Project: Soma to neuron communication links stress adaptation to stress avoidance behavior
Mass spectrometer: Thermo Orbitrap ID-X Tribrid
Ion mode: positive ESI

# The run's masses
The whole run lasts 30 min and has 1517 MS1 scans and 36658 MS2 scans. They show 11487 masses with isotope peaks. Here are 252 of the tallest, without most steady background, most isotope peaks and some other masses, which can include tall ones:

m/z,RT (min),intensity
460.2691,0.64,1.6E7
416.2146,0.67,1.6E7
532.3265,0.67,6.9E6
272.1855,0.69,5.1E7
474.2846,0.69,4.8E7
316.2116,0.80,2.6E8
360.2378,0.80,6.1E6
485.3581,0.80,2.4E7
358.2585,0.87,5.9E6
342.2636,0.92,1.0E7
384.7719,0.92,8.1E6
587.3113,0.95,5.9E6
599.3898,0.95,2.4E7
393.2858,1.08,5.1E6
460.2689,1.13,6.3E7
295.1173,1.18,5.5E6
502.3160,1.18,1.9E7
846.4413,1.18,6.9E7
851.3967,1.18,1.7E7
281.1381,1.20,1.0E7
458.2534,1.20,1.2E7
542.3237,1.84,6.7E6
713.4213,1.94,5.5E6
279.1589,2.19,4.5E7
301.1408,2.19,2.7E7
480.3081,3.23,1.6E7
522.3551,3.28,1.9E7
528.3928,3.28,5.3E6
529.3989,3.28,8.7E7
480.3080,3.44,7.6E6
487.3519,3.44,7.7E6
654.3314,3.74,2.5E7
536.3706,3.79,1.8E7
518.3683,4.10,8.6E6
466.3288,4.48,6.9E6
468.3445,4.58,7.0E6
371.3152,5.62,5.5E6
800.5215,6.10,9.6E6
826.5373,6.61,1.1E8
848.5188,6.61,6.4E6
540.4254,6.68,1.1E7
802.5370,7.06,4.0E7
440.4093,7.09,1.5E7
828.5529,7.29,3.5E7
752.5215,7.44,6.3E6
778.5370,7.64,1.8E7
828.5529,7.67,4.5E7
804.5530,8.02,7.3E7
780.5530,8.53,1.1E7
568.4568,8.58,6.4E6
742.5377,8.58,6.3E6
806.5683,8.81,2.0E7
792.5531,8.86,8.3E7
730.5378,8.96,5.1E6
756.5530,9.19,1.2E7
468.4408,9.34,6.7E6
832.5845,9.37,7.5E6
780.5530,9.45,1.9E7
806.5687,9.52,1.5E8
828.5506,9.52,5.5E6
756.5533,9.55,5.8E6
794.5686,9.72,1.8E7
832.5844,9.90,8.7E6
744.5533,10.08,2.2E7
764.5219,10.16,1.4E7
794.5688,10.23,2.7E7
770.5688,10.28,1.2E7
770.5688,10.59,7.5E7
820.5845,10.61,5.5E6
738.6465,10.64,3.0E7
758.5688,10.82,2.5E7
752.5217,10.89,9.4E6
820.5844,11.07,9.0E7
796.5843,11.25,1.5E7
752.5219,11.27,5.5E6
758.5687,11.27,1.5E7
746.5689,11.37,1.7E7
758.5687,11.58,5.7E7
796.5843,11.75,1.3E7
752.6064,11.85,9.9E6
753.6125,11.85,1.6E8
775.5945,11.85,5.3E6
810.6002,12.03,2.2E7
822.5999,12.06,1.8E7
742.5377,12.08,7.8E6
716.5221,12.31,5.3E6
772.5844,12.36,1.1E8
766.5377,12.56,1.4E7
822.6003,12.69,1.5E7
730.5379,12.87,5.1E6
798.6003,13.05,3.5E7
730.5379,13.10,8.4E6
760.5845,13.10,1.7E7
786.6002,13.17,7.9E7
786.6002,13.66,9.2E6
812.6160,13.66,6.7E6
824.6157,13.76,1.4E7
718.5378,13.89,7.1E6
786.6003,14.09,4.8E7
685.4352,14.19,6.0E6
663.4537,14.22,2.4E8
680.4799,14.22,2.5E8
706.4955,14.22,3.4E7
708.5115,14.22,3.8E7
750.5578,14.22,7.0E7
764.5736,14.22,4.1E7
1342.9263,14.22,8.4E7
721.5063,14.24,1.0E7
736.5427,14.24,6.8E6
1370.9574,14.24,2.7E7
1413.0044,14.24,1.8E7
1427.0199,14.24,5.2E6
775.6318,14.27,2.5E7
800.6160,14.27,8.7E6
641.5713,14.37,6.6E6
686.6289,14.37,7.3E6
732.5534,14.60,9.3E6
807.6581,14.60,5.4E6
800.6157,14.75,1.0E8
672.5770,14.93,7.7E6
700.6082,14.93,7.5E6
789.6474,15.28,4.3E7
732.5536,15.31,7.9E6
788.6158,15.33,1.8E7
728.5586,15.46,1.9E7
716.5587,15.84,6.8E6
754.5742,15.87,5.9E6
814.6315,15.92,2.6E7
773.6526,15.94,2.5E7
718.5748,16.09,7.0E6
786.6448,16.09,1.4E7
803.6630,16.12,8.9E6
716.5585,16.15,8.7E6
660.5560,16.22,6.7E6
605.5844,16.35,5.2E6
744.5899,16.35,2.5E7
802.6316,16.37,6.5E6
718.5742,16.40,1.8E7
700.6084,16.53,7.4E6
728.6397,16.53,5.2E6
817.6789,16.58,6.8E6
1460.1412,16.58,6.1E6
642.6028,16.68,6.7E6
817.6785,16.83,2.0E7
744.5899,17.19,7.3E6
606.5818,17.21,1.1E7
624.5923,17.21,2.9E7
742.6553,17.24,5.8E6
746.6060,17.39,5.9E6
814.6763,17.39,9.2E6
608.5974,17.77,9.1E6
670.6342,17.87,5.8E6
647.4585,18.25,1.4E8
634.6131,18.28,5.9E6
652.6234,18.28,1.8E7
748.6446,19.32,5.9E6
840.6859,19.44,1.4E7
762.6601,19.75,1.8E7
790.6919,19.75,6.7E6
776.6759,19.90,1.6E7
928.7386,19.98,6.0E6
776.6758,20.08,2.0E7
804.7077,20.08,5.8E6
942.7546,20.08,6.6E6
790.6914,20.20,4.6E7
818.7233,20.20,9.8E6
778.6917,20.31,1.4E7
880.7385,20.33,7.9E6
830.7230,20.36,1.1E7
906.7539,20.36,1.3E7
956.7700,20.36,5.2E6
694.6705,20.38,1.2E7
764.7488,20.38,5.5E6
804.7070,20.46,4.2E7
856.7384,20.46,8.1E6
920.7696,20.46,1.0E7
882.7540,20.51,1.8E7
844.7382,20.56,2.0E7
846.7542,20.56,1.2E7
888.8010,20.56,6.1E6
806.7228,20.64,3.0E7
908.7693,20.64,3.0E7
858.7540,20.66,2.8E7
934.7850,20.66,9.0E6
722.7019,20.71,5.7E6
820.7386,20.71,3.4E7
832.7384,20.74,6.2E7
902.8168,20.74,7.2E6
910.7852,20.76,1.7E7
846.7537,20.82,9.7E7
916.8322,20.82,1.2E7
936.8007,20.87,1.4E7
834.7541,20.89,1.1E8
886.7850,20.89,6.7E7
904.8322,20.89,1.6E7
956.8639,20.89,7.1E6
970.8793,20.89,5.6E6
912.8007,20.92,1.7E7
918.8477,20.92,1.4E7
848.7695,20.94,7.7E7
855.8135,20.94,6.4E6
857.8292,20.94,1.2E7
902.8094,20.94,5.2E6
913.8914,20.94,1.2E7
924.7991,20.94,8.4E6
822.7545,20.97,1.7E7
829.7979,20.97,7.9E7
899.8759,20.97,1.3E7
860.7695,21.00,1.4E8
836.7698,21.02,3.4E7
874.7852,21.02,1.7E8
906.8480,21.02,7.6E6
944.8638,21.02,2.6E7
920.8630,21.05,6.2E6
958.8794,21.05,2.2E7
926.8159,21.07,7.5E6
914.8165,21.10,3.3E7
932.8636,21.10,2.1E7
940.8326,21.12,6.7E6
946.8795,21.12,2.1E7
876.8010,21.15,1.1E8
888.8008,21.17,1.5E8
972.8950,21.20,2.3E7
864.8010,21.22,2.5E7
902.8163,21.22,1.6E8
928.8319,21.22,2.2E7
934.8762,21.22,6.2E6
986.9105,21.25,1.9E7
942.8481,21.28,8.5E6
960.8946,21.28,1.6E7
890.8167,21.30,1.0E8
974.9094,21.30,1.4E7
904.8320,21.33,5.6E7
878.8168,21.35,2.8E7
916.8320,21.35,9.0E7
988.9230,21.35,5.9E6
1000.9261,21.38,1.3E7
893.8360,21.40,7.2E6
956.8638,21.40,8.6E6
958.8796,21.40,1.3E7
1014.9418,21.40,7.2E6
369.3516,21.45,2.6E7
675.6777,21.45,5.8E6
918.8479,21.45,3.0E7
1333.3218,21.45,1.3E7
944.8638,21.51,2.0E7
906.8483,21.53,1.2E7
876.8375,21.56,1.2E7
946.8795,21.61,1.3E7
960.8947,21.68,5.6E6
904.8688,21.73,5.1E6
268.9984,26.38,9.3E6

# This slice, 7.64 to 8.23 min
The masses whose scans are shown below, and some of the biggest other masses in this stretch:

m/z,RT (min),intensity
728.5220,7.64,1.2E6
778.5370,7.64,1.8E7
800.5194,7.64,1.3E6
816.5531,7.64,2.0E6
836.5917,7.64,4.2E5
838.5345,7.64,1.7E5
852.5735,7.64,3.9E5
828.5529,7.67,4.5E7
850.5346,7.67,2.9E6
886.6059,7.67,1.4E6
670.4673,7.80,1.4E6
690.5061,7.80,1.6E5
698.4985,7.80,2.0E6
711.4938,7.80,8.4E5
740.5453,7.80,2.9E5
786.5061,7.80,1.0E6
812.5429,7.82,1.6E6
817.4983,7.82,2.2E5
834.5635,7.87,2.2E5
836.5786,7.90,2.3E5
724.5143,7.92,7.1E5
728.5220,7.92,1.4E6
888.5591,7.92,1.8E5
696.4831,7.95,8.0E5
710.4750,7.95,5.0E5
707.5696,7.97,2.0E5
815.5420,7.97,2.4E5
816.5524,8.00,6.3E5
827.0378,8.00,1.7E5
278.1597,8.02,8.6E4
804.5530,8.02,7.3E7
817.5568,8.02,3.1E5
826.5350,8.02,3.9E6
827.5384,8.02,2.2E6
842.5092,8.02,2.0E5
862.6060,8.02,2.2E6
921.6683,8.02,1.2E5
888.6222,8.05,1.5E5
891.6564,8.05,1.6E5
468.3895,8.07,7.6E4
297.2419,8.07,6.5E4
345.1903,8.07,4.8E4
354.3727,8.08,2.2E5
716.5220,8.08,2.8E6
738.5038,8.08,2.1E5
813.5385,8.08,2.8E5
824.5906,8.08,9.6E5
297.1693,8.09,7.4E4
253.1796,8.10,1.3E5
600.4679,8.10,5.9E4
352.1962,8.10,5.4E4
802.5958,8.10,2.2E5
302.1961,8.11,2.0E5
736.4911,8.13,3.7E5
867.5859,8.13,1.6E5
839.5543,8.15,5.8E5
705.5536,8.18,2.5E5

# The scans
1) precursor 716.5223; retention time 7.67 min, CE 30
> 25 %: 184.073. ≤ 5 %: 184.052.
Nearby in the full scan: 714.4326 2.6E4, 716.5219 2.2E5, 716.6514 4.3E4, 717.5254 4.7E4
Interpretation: Likely formula C39H74NO8P ([M+H]+, ion C39H75NO8P+). Likely class: Glycerophospholipids.
Assigned peaks:
  184.073 C5H15NO4P+

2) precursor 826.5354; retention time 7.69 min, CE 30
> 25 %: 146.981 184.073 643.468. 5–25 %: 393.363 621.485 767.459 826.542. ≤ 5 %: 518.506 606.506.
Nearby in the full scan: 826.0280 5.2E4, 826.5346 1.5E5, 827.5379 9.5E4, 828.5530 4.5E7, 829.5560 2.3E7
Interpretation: Ion formula C46H78NNaO8P+; adduct and structure open. Likely class: Glycerophospholipids. A better scan would help confirm this.
Assigned peaks:
  826.542 precursor
  767.459 C43H69NaO8P+
  606.506 C35H69NNaO5+
  146.981 C2H5NaO4P+

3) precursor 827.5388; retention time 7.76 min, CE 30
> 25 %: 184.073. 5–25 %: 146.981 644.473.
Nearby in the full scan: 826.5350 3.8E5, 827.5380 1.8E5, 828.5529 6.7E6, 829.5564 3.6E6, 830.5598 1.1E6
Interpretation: Ion formula C46H78NNaO8P+; adduct and structure open. Likely class: Glycerophospholipids. What was isolated is the M+1 isotope of that ion.

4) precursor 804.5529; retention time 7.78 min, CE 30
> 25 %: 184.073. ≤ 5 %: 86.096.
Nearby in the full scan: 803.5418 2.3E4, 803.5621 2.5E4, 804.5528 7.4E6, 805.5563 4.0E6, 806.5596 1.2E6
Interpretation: Elutes with scan 2, and the two masses fit one molecule, C46H78NO8P, as [M+Na]+ there and [M+H]+ here. [M+H]+ of PC 38:7, C46H78NO8P.
Assigned peaks:
  184.073 C5H15NO4P+

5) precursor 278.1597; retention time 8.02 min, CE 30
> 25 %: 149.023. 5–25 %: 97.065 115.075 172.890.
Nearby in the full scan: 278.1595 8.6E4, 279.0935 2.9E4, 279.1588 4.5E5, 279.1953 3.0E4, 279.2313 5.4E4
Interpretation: Best ion formula, uncertain: C12H24NO6+. This spectrum alone may not be enough to confirm it.
Assigned peaks:
  149.023 C8H5O3+
  115.075 C6H11O2+
  97.065 C6H9O+

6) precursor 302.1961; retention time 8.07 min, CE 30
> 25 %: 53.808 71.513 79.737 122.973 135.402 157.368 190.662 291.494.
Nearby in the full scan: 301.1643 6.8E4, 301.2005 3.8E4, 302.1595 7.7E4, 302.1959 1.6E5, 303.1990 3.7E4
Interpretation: Best ion formula, uncertain: C15H28NO5+. A better scan would help confirm this. Some main peaks are unassigned, so the spectrum may be mixed.

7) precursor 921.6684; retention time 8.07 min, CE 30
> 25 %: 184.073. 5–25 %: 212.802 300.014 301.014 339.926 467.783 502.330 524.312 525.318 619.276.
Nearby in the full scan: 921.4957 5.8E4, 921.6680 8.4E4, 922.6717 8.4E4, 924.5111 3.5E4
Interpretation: Likely the lipid PC 44:7;O (C52H90NO9P, [M+NH4]+).
Assigned peaks:
  525.318 C25H50O9P+
  524.312 C28H47NO6P+
  502.330 C33H44NO3+
  300.014 C10H9N2O7P+•
  184.073 C5H15NO4P+

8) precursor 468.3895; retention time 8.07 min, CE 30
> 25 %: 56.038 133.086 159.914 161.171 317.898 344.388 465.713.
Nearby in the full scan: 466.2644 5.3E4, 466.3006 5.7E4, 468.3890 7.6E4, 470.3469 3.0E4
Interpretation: Best ion formula, uncertain: C24H54NO7+. A better scan would help confirm this. Some main peaks are unassigned, so the spectrum may be mixed.

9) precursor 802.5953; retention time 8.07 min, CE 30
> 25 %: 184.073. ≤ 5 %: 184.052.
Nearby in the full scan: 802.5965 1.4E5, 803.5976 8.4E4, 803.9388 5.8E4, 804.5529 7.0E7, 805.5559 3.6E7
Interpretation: [M+H]+ of PC 36:2;O, C44H84NO9P.
Assigned peaks:
  184.073 C5H15NO4P+

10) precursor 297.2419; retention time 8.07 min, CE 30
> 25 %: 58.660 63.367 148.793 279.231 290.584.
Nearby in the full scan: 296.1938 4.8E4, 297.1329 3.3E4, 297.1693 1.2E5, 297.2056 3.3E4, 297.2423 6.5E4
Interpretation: Ion formula C18H33O3+; adduct and structure open. A better scan would help confirm this. Some main peaks are unassigned, so the spectrum may be mixed. The spectrum may be mixed.

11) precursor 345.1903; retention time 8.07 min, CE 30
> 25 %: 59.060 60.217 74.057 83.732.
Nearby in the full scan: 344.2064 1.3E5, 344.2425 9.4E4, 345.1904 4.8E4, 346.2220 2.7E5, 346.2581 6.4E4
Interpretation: Best ion formula, uncertain: C17H29O7+. Another ion of the same compound would help confirm this. Some main peaks are unassigned, so the spectrum may be mixed. The spectrum may be mixed.

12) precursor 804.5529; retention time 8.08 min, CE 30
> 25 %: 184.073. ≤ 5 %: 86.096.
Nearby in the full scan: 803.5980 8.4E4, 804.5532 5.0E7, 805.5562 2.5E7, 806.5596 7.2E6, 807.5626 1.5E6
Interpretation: This mass peaks at the same time as that of scan 2, and together they fit one molecule, C46H78NO8P, as [M+Na]+ there and [M+H]+ here. [M+H]+ of PC 38:7, C46H78NO8P.
Assigned peaks:
  184.073 C5H15NO4P+

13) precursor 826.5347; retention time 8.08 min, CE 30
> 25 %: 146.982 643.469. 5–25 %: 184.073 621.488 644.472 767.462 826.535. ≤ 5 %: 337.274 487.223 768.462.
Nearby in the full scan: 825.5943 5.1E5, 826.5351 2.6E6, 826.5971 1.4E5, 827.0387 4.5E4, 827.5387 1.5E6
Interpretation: This mass peaks at the same time as that of scan 4, and the two masses fit one molecule, C46H78NO8P, as [M+H]+ there and [M+Na]+ here. The ion is then C46H78NNaO8P+.
Assigned peaks:
  826.535 precursor
  767.462 C43H69NaO8P+
  621.488 C41H65O4+
  146.982 C2H5NaO4P+

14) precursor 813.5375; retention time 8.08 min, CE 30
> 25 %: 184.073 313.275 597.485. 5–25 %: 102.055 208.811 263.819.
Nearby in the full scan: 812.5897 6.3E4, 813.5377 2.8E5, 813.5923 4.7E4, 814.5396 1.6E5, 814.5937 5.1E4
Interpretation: Best ion formula, uncertain: C43H78N2O10P+. Another ion of the same compound would help confirm this.
Assigned peaks:
  184.073 C5H15NO4P+
  102.055 C4H8NO2+

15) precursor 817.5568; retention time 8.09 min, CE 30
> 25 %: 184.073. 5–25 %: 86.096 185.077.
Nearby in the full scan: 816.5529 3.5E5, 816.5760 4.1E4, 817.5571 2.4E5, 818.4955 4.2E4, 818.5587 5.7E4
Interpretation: Best ion formula, uncertain: C47H79NO8P+.

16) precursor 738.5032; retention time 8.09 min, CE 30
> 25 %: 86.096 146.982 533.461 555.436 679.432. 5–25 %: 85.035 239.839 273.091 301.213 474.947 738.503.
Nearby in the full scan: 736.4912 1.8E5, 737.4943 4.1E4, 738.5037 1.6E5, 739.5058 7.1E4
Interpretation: Best ion formula, uncertain: C39H74NNaO8P+.
Assigned peaks:
  738.503 precursor
  301.213 C18H30NaO2+
  146.982 C2H5NaO4P+
  86.096 C5H12N+

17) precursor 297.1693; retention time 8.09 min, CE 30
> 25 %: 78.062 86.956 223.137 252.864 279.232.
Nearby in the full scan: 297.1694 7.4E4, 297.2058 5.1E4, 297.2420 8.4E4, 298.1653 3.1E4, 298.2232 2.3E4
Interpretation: Ion formula C16H25O5+; adduct and structure open. Another ion of the same compound would help confirm this. Some main peaks are unassigned, so the spectrum may be mixed. The spectrum may be mixed.

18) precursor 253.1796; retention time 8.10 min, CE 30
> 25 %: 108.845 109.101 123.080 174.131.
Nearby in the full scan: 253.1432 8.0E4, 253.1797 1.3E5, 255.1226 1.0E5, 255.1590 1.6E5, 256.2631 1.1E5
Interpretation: Ion formula C15H25O3+; adduct and structure open.
Assigned peaks:
  123.080 C8H11O+
  109.101 C8H13+

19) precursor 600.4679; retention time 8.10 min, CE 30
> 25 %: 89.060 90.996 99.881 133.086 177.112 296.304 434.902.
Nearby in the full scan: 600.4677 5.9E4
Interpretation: [M+NH4]+ of C30H62O10; probably Polidocanol, CCCCCCCCCCCCOCCOCCOCCOCCOCCOCCOCCOCCOCCO or a near isomer.
Assigned peaks:
  177.112 C8H17O4+
  133.086 C6H13O3+
  89.060 C4H9O2+

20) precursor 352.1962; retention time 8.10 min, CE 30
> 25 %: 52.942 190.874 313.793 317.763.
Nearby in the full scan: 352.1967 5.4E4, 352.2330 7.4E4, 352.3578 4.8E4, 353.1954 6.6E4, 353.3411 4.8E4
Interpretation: Ion formula C15H30NO8+; adduct and structure open. Another ion of the same compound would help confirm this. Some main peaks are unassigned, so the spectrum may be mixed. The spectrum may be mixed.

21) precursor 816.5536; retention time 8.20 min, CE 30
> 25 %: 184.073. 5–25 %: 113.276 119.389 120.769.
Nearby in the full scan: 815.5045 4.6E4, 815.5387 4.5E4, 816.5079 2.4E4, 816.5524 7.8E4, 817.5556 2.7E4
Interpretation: Best ion formula, uncertain: C47H79NO8P+.
Assigned peaks:
  184.073 C5H15NO4P+

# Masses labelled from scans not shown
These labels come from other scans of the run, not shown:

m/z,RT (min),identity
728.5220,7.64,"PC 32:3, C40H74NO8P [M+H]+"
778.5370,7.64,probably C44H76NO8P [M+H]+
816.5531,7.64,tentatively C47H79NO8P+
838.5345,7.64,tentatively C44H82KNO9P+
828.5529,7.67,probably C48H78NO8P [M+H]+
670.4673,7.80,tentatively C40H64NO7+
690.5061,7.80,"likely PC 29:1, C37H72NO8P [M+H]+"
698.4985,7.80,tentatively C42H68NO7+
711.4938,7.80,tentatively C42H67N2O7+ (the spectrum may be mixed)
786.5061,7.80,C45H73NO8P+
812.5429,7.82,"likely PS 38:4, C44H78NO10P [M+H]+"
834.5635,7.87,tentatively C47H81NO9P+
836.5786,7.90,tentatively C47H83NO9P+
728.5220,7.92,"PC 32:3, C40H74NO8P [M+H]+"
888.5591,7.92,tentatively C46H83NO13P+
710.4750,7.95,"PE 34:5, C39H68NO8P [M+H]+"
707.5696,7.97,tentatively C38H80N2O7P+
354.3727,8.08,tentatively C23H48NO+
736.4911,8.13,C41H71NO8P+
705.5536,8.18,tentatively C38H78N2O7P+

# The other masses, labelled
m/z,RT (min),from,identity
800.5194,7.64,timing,probably [M+Na]+ of the molecule that gives 778.5370 (C44H76NO8P)
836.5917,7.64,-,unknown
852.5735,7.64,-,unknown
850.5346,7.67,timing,probably [M+Na]+ of the molecule that gives 828.5529 (C48H78NO8P)
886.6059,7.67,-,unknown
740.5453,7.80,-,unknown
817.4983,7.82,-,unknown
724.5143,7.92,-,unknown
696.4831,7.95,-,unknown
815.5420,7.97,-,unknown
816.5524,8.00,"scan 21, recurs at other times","tentatively C47H79NO8P+ (perhaps background, or a peak's tail)"
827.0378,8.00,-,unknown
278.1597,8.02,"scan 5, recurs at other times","tentatively C12H24NO6+ (perhaps background, or a peak's tail)"
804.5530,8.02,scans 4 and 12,"PC 38:7, C46H78NO8P [M+H]+"
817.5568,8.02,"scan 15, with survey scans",probably an isotope peak of 816.5524
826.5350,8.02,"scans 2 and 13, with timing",probably [M+Na]+ of the molecule that gives 804.5530 (PC 38:7)
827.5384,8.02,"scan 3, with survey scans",probably an isotope peak of 826.5350
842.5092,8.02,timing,probably [M+K]+ of the molecule that gives 804.5530 (PC 38:7)
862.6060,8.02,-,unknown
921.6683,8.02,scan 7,"likely PC 44:7;O, C52H90NO9P [M+NH4]+"
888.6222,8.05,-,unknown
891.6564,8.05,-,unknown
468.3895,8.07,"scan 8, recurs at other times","tentatively C24H54NO7+ (the spectrum may be mixed) (perhaps background, or a peak's tail)"
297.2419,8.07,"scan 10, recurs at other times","probably C18H33O3+ (the spectrum may be mixed) (perhaps background, or a peak's tail)"
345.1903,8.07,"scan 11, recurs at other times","tentatively C17H29O7+ (the spectrum may be mixed) (perhaps background, or a peak's tail)"
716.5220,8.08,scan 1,probably C39H74NO8P [M+H]+
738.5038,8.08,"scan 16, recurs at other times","tentatively C39H74NNaO8P+ (perhaps background, or a peak's tail)"
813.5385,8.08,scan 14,tentatively C43H78N2O10P+
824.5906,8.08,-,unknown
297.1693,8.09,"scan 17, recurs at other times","probably C16H25O5+ (the spectrum may be mixed) (perhaps background, or a peak's tail)"
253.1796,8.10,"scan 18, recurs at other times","C15H25O3+ (perhaps background, or a peak's tail)"
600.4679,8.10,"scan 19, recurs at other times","likely Polidocanol or an isomer, C30H62O10 [M+NH4]+, usually a lab contaminant (perhaps background, or a peak's tail)"
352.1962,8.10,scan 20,probably C15H30NO8+ (the spectrum may be mixed)
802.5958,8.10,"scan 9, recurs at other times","PC 36:2;O, C44H84NO9P [M+H]+ (perhaps background, or a peak's tail)"
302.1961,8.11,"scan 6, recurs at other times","tentatively C15H28NO5+ (the spectrum may be mixed) (perhaps background, or a peak's tail)"
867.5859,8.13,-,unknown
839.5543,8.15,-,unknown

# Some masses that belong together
- At 7.64 min, 2 masses probably come from one molecule, C44H76NO8P: 778.5370 [M+H]+ and 800.5194 [M+Na]+.
- At 7.67 min, 2 masses probably come from one molecule, C48H78NO8P: 828.5529 [M+H]+ and 850.5346 [M+Na]+.
- At 8.02 min, 3 masses probably come from one molecule, PC 38:7 (C46H78NO8P): 804.5530 [M+H]+, 826.5350 [M+Na]+ and 842.5092 [M+K]+.